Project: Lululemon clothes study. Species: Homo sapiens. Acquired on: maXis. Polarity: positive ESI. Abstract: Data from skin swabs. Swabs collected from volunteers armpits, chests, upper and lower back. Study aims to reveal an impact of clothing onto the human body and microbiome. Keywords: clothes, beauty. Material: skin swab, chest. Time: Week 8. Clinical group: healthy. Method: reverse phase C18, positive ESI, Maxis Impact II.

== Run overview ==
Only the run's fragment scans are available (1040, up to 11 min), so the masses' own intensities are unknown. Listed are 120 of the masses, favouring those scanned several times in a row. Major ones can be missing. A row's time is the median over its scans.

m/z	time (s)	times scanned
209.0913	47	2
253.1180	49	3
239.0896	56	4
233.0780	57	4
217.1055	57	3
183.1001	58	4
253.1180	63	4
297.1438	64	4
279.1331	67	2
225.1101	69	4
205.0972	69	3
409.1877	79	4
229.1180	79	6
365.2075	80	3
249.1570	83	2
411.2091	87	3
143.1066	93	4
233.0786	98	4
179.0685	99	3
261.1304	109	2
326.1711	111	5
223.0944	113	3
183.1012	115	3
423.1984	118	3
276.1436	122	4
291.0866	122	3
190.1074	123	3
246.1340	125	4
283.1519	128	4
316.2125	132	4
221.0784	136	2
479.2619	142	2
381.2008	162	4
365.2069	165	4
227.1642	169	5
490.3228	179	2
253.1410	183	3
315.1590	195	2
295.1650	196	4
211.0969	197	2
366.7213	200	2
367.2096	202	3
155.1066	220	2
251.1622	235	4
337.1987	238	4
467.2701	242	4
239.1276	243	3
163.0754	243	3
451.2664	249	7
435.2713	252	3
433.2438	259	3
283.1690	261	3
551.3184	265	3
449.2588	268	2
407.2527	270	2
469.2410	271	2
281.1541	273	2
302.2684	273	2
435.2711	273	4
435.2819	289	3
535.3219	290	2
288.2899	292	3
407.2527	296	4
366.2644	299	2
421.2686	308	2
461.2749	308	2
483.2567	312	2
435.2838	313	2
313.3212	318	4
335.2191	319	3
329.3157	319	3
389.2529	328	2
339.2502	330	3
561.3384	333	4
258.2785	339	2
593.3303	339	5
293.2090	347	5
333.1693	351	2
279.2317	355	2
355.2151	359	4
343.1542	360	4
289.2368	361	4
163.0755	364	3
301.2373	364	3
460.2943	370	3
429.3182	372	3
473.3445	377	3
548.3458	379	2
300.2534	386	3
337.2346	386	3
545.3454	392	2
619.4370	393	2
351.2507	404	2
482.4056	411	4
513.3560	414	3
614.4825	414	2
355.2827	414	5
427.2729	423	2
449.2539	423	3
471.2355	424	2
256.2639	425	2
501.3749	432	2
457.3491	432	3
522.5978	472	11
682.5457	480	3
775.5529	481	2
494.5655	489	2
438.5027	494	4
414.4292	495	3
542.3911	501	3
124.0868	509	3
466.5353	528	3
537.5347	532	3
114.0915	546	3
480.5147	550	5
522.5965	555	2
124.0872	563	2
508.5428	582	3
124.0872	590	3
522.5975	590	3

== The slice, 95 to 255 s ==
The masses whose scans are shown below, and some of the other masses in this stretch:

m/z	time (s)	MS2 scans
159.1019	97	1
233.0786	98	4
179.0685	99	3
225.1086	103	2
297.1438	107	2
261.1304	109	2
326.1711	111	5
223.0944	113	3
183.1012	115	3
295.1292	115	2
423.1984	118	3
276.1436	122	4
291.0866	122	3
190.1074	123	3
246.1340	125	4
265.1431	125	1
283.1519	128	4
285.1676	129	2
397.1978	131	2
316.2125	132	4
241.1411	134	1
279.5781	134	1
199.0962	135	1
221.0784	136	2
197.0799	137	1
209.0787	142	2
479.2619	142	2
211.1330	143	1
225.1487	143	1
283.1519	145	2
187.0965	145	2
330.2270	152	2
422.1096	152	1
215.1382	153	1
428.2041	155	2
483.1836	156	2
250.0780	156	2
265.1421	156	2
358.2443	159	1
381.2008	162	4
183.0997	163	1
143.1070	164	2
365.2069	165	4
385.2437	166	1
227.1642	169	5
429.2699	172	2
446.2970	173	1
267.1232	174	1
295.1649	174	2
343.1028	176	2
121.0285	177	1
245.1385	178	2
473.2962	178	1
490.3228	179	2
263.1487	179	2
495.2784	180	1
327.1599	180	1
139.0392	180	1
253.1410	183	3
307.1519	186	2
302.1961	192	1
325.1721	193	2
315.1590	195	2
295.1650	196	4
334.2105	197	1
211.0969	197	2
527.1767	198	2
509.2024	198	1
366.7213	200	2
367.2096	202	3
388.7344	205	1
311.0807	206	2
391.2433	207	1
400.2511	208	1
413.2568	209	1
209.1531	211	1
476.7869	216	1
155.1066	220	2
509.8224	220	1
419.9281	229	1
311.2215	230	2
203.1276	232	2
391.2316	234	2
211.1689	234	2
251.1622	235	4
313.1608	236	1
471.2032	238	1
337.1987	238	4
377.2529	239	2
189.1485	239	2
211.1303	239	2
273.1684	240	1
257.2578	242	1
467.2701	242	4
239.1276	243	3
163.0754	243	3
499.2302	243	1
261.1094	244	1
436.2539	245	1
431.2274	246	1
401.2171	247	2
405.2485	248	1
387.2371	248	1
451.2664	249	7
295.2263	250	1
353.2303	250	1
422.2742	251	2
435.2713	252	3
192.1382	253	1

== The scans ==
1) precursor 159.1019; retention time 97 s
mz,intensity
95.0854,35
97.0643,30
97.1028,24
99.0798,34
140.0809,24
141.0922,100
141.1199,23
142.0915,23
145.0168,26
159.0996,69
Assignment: Ion C8H15O3+, likely [M+H]+ of C8H14O3; structure open.
Peak assignments: 95.0854 = C7H11+ loss of CH2O2 + H2O; 97.0643 = C6H9O+ loss of C2H6O2; 97.1028 = C7H13+ loss of CH2O3; 99.0798 = C6H11O+ loss of C2H4O2; 141.0922 = C8H13O2+ loss of H2O
Structure candidates for C8H14O3 [M+H]+, most likely first: 7-keto-n-caprylic acid, CC(=O)CCCCCC(=O)O (0.10); none of these (0.90)

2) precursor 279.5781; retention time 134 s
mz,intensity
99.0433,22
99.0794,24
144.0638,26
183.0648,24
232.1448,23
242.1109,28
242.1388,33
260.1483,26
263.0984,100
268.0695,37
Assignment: No formula scored well. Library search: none.

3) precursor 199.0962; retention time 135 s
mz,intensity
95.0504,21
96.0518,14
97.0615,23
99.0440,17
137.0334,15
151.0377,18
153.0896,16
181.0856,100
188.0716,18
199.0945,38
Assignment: The ion is C10H15O4+.
Peak assignments: 95.0504 = C6H7O+; 99.0440 = C5H7O2+; 151.0377 = C8H7O3+; 153.0896 = C9H13O2+ loss of CH2O2; 181.0856 = C10H13O3+ loss of H2O; 199.0945 = C10H15O4+ (precursor)

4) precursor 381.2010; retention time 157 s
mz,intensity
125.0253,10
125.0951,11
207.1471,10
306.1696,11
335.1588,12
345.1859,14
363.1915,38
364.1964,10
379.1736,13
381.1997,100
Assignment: Precursor loses H2O to 363.1915, C2H6O to 335.1588, C2H5NO2 to 306.1696. No formula scored well. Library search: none.

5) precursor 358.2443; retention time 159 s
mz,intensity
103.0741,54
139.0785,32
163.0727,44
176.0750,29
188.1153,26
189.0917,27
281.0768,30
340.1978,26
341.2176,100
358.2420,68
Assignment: Precursor loses NH3 to 341.2176. No formula scored well. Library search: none.

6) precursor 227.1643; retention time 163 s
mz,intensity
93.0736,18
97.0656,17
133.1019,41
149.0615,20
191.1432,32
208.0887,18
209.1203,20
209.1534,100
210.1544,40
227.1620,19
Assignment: The ion is C13H23O3+. Much of the strong signal is not assigned to this ion.

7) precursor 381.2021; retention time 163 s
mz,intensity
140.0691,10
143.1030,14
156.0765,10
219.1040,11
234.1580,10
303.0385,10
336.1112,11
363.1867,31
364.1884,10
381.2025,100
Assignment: No formula scored well. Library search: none.

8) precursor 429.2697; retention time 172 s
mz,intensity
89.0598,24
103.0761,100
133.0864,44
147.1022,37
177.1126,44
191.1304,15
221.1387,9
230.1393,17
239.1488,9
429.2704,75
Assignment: The ion is C19H41O10+.
Peak assignments: 89.0598 = C4H9O2+; 103.0761 = C5H11O2+; 133.0864 = C6H13O3+; 147.1022 = C7H15O3+; 177.1126 = C8H17O4+; 221.1387 = C10H21O5+; 239.1488 = C10H23O6+; 429.2704 = C19H41O10+ (precursor)

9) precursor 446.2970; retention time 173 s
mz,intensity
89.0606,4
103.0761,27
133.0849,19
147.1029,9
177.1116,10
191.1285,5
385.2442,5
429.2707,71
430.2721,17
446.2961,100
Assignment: Ion C19H44NO10+, likely [M+NH4]+ of C19H40O10; structure open.
Peak assignments: 89.0606 = C4H9O2+; 103.0761 = C5H11O2+; 133.0849 = C6H13O3+; 147.1029 = C7H15O3+; 177.1116 = C8H17O4+; 191.1285 = C9H19O4+; 385.2442 = C17H37O9+ loss of C2H7NO; 429.2707 = C19H41O10+ loss of NH3; 446.2961 = C19H44NO10+ (precursor)
Structure candidates for C19H40O10 [M+NH4]+, most likely first: nonaethylene glycol monomethyl ether, COCCOCCOCCOCCOCCOCCOCCOCCOCCO (0.51); CC(CO)OCCOCCOCCOCCOCCOCCOCCOCCO (in silico) (0.03); none of these (0.46)

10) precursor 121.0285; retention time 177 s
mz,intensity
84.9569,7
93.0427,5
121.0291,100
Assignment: Tentative composition C7H5O2+. Another ion of the same compound would help confirm this.

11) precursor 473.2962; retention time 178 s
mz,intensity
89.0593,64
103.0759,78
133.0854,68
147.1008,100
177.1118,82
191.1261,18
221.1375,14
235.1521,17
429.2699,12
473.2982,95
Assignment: Ion C21H45O11+, likely [M+H]+ of C21H44O11; structure open. Class: Organooxygen compounds.
Peak assignments: 89.0593 = C4H9O2+; 103.0759 = C5H11O2+; 133.0854 = C6H13O3+; 147.1008 = C7H15O3+; 177.1118 = C8H17O4+; 191.1261 = C9H19O4+; 221.1375 = C10H21O5+; 235.1521 = C11H23O5+; 429.2699 = C19H41O10+ loss of C2H4O; 473.2982 = C21H45O11+ (precursor)
Structure candidates for C21H44O11 [M+H]+, most likely first: COCCOCCOCCOCCOCCOCCOCCOCCOCCOCCO (0.48); CC(CO)OCCOCCOCCOCCOCCOCCOCCOCCOCCO (in silico) (0.03); none of these (0.49)

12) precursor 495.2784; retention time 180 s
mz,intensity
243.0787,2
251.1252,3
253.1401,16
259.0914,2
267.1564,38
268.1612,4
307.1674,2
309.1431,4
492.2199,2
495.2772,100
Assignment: Elutes with scan 11, and the two masses fit one molecule, C21H44O11, as [M+H]+ there and [M+Na]+ here. Tentatively COCCOCCOCCOCCOCCOCCOCCOCCOCCOCCO (C21H44O11, [M+Na]+). Another ion of the same compound would help confirm this.

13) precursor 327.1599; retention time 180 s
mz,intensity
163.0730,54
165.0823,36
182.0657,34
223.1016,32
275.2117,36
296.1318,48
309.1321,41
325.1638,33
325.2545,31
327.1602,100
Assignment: Tentative composition C20H23O4+. This scan alone may not settle the call. Much of the strong signal is not assigned to this ion.

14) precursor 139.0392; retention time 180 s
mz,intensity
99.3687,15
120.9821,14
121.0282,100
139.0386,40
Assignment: Tentatively Salicylic acid, O=C(O)c1ccccc1O (C7H6O3, [M+H]+).
Peak assignments: 121.0282 = C7H5O2+ loss of H2O; 139.0386 = C7H7O3+ (precursor)
Structure candidates for C7H6O3 [M+H]+, most likely first: Salicylic acid, O=C(O)c1ccccc1O (0.51); 4-Hydroxybenzoic acid, O=C(O)c1ccc(O)cc1 (0.09); none of these (0.40)

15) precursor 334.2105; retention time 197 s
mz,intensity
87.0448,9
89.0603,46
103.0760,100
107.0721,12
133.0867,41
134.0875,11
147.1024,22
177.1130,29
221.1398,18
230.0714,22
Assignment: Fragments with one fitting formula: 89.0603 C4H9O2+, 87.0448 C4H7O2+. No formula scored well. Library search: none.

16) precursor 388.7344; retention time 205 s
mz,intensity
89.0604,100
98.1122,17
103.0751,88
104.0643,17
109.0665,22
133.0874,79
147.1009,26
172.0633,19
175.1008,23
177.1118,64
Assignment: Fragments with one fitting formula: 109.0665 C7H9O+, 89.0604 C4H9O2+. No formula scored well. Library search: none.

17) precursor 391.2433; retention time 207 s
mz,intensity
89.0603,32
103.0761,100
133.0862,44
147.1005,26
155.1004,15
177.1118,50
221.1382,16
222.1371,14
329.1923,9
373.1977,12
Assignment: Fragments with one fitting formula: 89.0603 C4H9O2+. No formula scored well. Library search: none.

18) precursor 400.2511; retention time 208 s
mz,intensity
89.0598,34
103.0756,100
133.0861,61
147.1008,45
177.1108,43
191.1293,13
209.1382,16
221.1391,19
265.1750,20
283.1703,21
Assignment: Fragments with one fitting formula: 89.0598 C4H9O2+. No formula scored well. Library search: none.

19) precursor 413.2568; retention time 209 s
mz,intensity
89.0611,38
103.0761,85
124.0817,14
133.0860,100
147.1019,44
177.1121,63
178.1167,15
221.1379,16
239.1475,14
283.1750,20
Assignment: Fragments with one fitting formula: 89.0611 C4H9O2+. No formula scored well. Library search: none.

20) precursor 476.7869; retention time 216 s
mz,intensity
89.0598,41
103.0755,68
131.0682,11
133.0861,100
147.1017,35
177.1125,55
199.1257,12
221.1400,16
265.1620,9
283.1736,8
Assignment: Fragments with one fitting formula: 89.0598 C4H9O2+. No formula scored well. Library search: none.

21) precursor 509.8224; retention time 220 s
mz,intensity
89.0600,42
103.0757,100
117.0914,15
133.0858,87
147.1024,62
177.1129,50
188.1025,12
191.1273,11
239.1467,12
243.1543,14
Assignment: Fragments with one fitting formula: 89.0600 C4H9O2+. No formula scored well. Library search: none.

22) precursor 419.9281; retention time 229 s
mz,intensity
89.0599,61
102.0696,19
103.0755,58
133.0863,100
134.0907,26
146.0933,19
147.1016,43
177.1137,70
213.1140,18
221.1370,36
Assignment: Fragments with one fitting formula: 89.0599 C4H9O2+. No formula scored well. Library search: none.

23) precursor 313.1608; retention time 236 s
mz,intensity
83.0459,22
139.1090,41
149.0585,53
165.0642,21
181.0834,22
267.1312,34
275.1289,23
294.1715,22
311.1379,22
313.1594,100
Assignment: Tentative composition C14H26NaO6+. Another ion of the same compound would help confirm this. Much of the strong signal is not assigned to this ion.

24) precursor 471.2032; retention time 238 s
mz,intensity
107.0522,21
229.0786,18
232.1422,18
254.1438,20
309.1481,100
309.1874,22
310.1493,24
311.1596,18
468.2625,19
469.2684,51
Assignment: Tentative composition C26H31O8+. This scan alone may not settle the call. Much of the strong signal is not assigned to this ion.

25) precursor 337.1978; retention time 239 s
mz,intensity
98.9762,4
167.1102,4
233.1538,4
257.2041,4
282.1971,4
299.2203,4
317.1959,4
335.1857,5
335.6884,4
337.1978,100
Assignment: Tentative composition C15H25N6O3+. This scan alone may not settle the call.

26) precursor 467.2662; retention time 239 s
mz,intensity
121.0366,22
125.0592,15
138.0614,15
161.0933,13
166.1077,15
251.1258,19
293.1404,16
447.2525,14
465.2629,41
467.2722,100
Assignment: No formula scored well. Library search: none.

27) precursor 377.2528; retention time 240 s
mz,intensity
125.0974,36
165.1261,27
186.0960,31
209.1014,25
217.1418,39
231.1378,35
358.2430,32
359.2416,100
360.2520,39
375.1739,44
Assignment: The ion is C19H37O7+. This scan alone may not settle the call. Much of the strong signal is not assigned to this ion.

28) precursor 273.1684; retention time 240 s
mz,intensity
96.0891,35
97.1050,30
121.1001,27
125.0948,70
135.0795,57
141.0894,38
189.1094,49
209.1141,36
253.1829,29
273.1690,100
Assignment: Tentative composition C14H25O5+. Another ion of the same compound would help confirm this. Much of the strong signal is not assigned to this ion.

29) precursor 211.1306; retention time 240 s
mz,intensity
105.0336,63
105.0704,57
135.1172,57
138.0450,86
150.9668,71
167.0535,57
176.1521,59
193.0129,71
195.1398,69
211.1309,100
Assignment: The ion is C12H19O3+. This scan alone may not settle the call.

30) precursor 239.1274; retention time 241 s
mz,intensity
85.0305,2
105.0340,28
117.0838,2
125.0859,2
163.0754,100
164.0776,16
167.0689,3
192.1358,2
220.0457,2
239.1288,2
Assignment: Ion C13H19O4+, likely [M+H]+ of C13H18O4; structure open. This scan alone may not settle the call.
Peak assignments: 105.0340 = C7H5O+; 163.0754 = C10H11O2+ loss of C3H8O2; 239.1288 = C13H19O4+ (precursor)
Structure candidates for C13H18O4 [M+H]+, most likely first: 1-(2-hydroxypropoxy)propan-2-yl benzoate, CC(O)COCC(C)OC(=O)c1ccccc1 (0.17); 1-(1-hydroxypropan-2-yloxy)propan-2-yl benzoate, CC(CO)OCC(C)OC(=O)c1ccccc1 (0.08); 2-(2-hydroxypropoxy)propyl benzoate, CC(O)COC(C)COC(=O)c1ccccc1 (0.08); 3-(3-hydroxypropoxy)propyl benzoate, O=C(OCCCOCCCO)c1ccccc1 (0.05); 2-(1-hydroxypropan-2-yloxy)propyl benzoate, CC(CO)OC(C)COC(=O)c1ccccc1 (0.04); none of these (0.58)

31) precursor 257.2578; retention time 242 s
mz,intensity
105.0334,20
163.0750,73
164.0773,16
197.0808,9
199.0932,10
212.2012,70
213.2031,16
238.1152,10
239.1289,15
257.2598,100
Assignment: Tentative composition C15H33N2O+. This scan alone may not settle the call.

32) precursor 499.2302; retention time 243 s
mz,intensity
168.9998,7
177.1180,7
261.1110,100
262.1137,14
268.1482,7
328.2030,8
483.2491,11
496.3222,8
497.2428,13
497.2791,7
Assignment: Appears at about the same time as scan 30, and together they fit one molecule, C13H18O4, as [M+H]+ there and [2M+Na]+ here. So this ion is probably C26H36NaO8+.

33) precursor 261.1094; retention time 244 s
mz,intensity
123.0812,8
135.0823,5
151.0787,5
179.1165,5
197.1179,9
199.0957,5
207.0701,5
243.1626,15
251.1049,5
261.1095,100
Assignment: Comes out with scan 30, and together they fit one molecule, C13H18O4, as [M+H]+ there and [M+Na]+ here. That would make the ion C13H18NaO4+.

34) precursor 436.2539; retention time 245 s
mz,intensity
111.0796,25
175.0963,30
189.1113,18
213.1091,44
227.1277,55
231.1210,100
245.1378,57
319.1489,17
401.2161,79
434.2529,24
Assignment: Tentative composition C20H38NO9+.
Peak assignments: 111.0796 = C7H11O+; 175.0963 = C8H15O4+; 189.1113 = C9H17O4+; 227.1277 = C12H19O4+; 231.1210 = C11H19O5+; 245.1378 = C12H21O5+; 401.2161 = C20H33O8+ loss of H2O + NH3

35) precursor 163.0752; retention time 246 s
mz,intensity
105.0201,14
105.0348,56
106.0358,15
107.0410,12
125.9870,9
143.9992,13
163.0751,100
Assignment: The ion is C10H11O2+. May be an in-source fragment.

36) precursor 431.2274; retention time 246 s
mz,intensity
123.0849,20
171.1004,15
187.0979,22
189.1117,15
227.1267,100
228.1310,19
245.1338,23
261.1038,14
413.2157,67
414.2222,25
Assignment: Ion C21H35O9+, likely [M+H]+ of C21H34O9; structure open. This scan alone may not settle the call.
Peak assignments: 171.1004 = C9H15O3+; 187.0979 = C9H15O4+; 189.1117 = C9H17O4+; 227.1267 = C12H19O4+; 413.2157 = C21H33O8+ loss of H2O

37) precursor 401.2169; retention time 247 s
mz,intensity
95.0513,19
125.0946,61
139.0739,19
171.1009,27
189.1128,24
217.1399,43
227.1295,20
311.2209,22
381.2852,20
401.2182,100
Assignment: Tentative composition C20H33O8+. Another ion of the same compound would help confirm this.

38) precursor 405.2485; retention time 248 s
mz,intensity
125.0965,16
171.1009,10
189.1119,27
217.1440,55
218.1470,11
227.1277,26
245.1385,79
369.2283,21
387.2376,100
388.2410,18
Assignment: Tentative composition C20H37O8+.
Peak assignments: 125.0965 = C8H13O+; 171.1009 = C9H15O3+; 189.1119 = C9H17O4+; 217.1440 = C11H21O4+; 227.1277 = C12H19O4+; 245.1385 = C12H21O5+; 369.2283 = C20H33O6+ loss of 2 H2O; 387.2376 = C20H35O7+ loss of H2O

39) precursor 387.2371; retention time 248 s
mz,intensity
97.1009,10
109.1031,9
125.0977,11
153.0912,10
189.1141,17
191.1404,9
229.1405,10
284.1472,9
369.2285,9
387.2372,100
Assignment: The ion is C20H35O7+. Another ion of the same compound would help confirm this.

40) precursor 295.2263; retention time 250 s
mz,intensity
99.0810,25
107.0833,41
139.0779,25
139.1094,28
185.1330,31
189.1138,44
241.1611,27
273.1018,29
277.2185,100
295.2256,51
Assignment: Tentative composition C18H31O3+. Much of the strong signal is not assigned to this ion.

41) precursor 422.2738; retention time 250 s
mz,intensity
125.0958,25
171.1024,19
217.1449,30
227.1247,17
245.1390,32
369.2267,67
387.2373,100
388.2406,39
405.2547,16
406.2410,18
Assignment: Tentative composition C21H38F2NO5+. This scan alone may not settle the call.
Peak assignments: 125.0958 = C8H13O+; 171.1024 = C9H15O3+; 217.1449 = C11H21O4+; 245.1390 = C12H21O5+; 369.2267 = C21H31F2O3+ loss of 2 H2O + NH3; 387.2373 = C21H33F2O4+ loss of H2O + NH3; 406.2410 = C20H34F2NO5+ loss of CH4
Structure candidates for C21H34F2O5 [M+NH4]+, most likely first: cobiprostone, CCC(C)CC(F)(F)C1(O)CCC2C(CC(=O)C2CCCCCCC(=O)O)O1 (0.30); none of these (0.70)

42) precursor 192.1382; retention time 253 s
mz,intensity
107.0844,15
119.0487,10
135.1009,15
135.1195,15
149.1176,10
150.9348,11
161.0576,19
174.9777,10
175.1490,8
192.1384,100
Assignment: Tentative composition C12H18NO+.

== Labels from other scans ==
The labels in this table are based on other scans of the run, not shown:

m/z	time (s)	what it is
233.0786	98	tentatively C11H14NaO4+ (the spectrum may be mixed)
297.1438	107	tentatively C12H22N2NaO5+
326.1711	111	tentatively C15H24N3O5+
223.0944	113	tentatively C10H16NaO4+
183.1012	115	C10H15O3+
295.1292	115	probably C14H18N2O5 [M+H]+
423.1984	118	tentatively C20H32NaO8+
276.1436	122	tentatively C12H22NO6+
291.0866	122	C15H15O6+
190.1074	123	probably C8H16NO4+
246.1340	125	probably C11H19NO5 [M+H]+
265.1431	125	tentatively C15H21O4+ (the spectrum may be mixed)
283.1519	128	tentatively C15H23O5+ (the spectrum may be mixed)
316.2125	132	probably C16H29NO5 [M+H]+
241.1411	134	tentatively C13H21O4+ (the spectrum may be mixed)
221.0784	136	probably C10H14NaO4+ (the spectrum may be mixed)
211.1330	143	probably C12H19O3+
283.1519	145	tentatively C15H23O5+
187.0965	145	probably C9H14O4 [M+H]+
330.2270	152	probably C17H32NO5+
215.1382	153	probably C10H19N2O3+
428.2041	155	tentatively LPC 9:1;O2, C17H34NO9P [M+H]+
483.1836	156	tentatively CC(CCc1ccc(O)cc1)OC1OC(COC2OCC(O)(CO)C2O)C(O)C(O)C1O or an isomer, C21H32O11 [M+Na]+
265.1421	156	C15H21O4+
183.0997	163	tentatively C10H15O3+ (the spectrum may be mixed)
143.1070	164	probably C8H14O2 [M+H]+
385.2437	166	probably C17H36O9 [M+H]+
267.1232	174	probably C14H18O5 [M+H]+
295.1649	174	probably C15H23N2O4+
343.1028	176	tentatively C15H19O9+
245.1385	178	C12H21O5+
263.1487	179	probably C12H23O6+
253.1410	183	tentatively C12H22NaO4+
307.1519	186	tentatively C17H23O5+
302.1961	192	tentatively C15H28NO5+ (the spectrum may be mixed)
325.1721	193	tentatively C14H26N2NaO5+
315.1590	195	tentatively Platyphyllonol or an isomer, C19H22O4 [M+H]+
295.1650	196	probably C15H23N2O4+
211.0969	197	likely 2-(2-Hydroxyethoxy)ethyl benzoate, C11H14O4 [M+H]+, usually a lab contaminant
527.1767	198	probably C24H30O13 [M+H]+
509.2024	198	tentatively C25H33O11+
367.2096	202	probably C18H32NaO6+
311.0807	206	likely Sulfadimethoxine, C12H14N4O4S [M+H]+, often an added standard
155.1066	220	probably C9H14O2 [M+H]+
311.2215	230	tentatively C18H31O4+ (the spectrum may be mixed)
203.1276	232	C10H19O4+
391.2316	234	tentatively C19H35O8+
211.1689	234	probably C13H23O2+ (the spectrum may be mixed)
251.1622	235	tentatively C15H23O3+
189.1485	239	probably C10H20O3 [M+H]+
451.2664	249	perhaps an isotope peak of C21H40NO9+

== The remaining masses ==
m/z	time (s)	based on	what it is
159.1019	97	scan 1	probably C8H14O3 [M+H]+
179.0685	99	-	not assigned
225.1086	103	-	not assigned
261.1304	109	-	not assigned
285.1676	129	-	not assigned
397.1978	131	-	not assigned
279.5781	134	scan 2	not assigned
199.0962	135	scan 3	C10H15O4+
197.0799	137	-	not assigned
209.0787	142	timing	probably [M+Na]+ of the molecule that gives 187.0965 (C9H14O4)
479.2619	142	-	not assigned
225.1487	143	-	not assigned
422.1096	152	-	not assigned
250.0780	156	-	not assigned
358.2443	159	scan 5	not assigned
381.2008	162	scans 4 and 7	not assigned
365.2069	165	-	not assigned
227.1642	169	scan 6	probably C13H23O3+ (the spectrum may be mixed)
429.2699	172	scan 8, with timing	probably [M+H]+ of the molecule that gives 446.2970 (C19H40O10)
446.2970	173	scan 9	probably C19H40O10 [M+NH4]+
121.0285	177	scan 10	tentatively C7H5O2+
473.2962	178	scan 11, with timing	probably [M+H]+ of the molecule that gives 495.2784 (tentatively COCCOCCOCCOCCOCCOCCOCCOCCOCCOCCO), usually a lab contaminant
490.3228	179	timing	probably [M+NH4]+ of the molecule that gives 495.2784 (tentatively COCCOCCOCCOCCOCCOCCOCCOCCOCCOCCO), usually a lab contaminant
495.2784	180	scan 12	tentatively COCCOCCOCCOCCOCCOCCOCCOCCOCCOCCO, C21H44O11 [M+Na]+, usually a lab contaminant
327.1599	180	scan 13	tentatively C20H23O4+ (the spectrum may be mixed)
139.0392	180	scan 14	tentatively Salicylic acid, C7H6O3 [M+H]+
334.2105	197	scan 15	not assigned
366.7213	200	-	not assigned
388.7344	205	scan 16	not assigned
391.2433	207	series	probably an ethoxylated polymer, in a series 44.026 Da apart in neutral mass
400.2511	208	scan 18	not assigned
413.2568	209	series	probably an ethoxylated polymer, in a series 44.026 Da apart in neutral mass
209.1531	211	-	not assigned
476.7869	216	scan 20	not assigned
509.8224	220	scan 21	not assigned
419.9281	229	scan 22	not assigned
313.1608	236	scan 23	tentatively C14H26NaO6+ (the spectrum may be mixed)
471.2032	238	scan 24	tentatively C26H31O8+ (the spectrum may be mixed)
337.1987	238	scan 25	tentatively C15H25N6O3+
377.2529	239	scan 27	probably C19H37O7+ (the spectrum may be mixed)
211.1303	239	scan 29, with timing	probably C12H19O3+, though it may just be [M+Na]+ of the molecule that gives 189.1485 (C10H20O3)
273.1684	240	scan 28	tentatively C14H25O5+ (the spectrum may be mixed)
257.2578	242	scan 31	tentatively C15H33N2O+
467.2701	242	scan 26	not assigned
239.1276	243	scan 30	probably C13H18O4 [M+H]+
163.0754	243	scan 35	probably C10H11O2+
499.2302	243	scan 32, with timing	probably [2M+Na]+ of the molecule that gives 239.1276 (C13H18O4)
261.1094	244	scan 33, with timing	probably [M+Na]+ of the molecule that gives 239.1276 (C13H18O4)
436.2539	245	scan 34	tentatively C20H38NO9+
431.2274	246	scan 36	probably C21H34O9 [M+H]+
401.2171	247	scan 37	tentatively C20H33O8+
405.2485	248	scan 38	tentatively C20H37O8+
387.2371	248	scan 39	probably C20H35O7+
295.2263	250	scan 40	tentatively C18H31O3+ (the spectrum may be mixed)
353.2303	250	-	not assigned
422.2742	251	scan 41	tentatively C21H38F2NO5+
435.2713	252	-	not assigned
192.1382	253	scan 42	tentatively C12H18NO+

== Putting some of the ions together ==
- At 145 s, 2 masses probably come from one molecule, C9H14O4: 187.0965 [M+H]+ and 209.0787 [M+Na]+.
- At 173 s, 2 masses probably come from one molecule, C19H40O10: 446.2970 [M+NH4]+ and 429.2699 [M+H]+.
- At 180 s, 3 masses probably come from one molecule, tentatively COCCOCCOCCOCCOCCOCCOCCOCCOCCOCCO (C21H44O11), usually a lab contaminant: 495.2784 [M+Na]+, 473.2962 [M+H]+ and 490.3228 [M+NH4]+.
- At 243 s, 3 masses probably come from one molecule, C13H18O4: 239.1276 [M+H]+, 261.1094 [M+Na]+ and 499.2302 [2M+Na]+.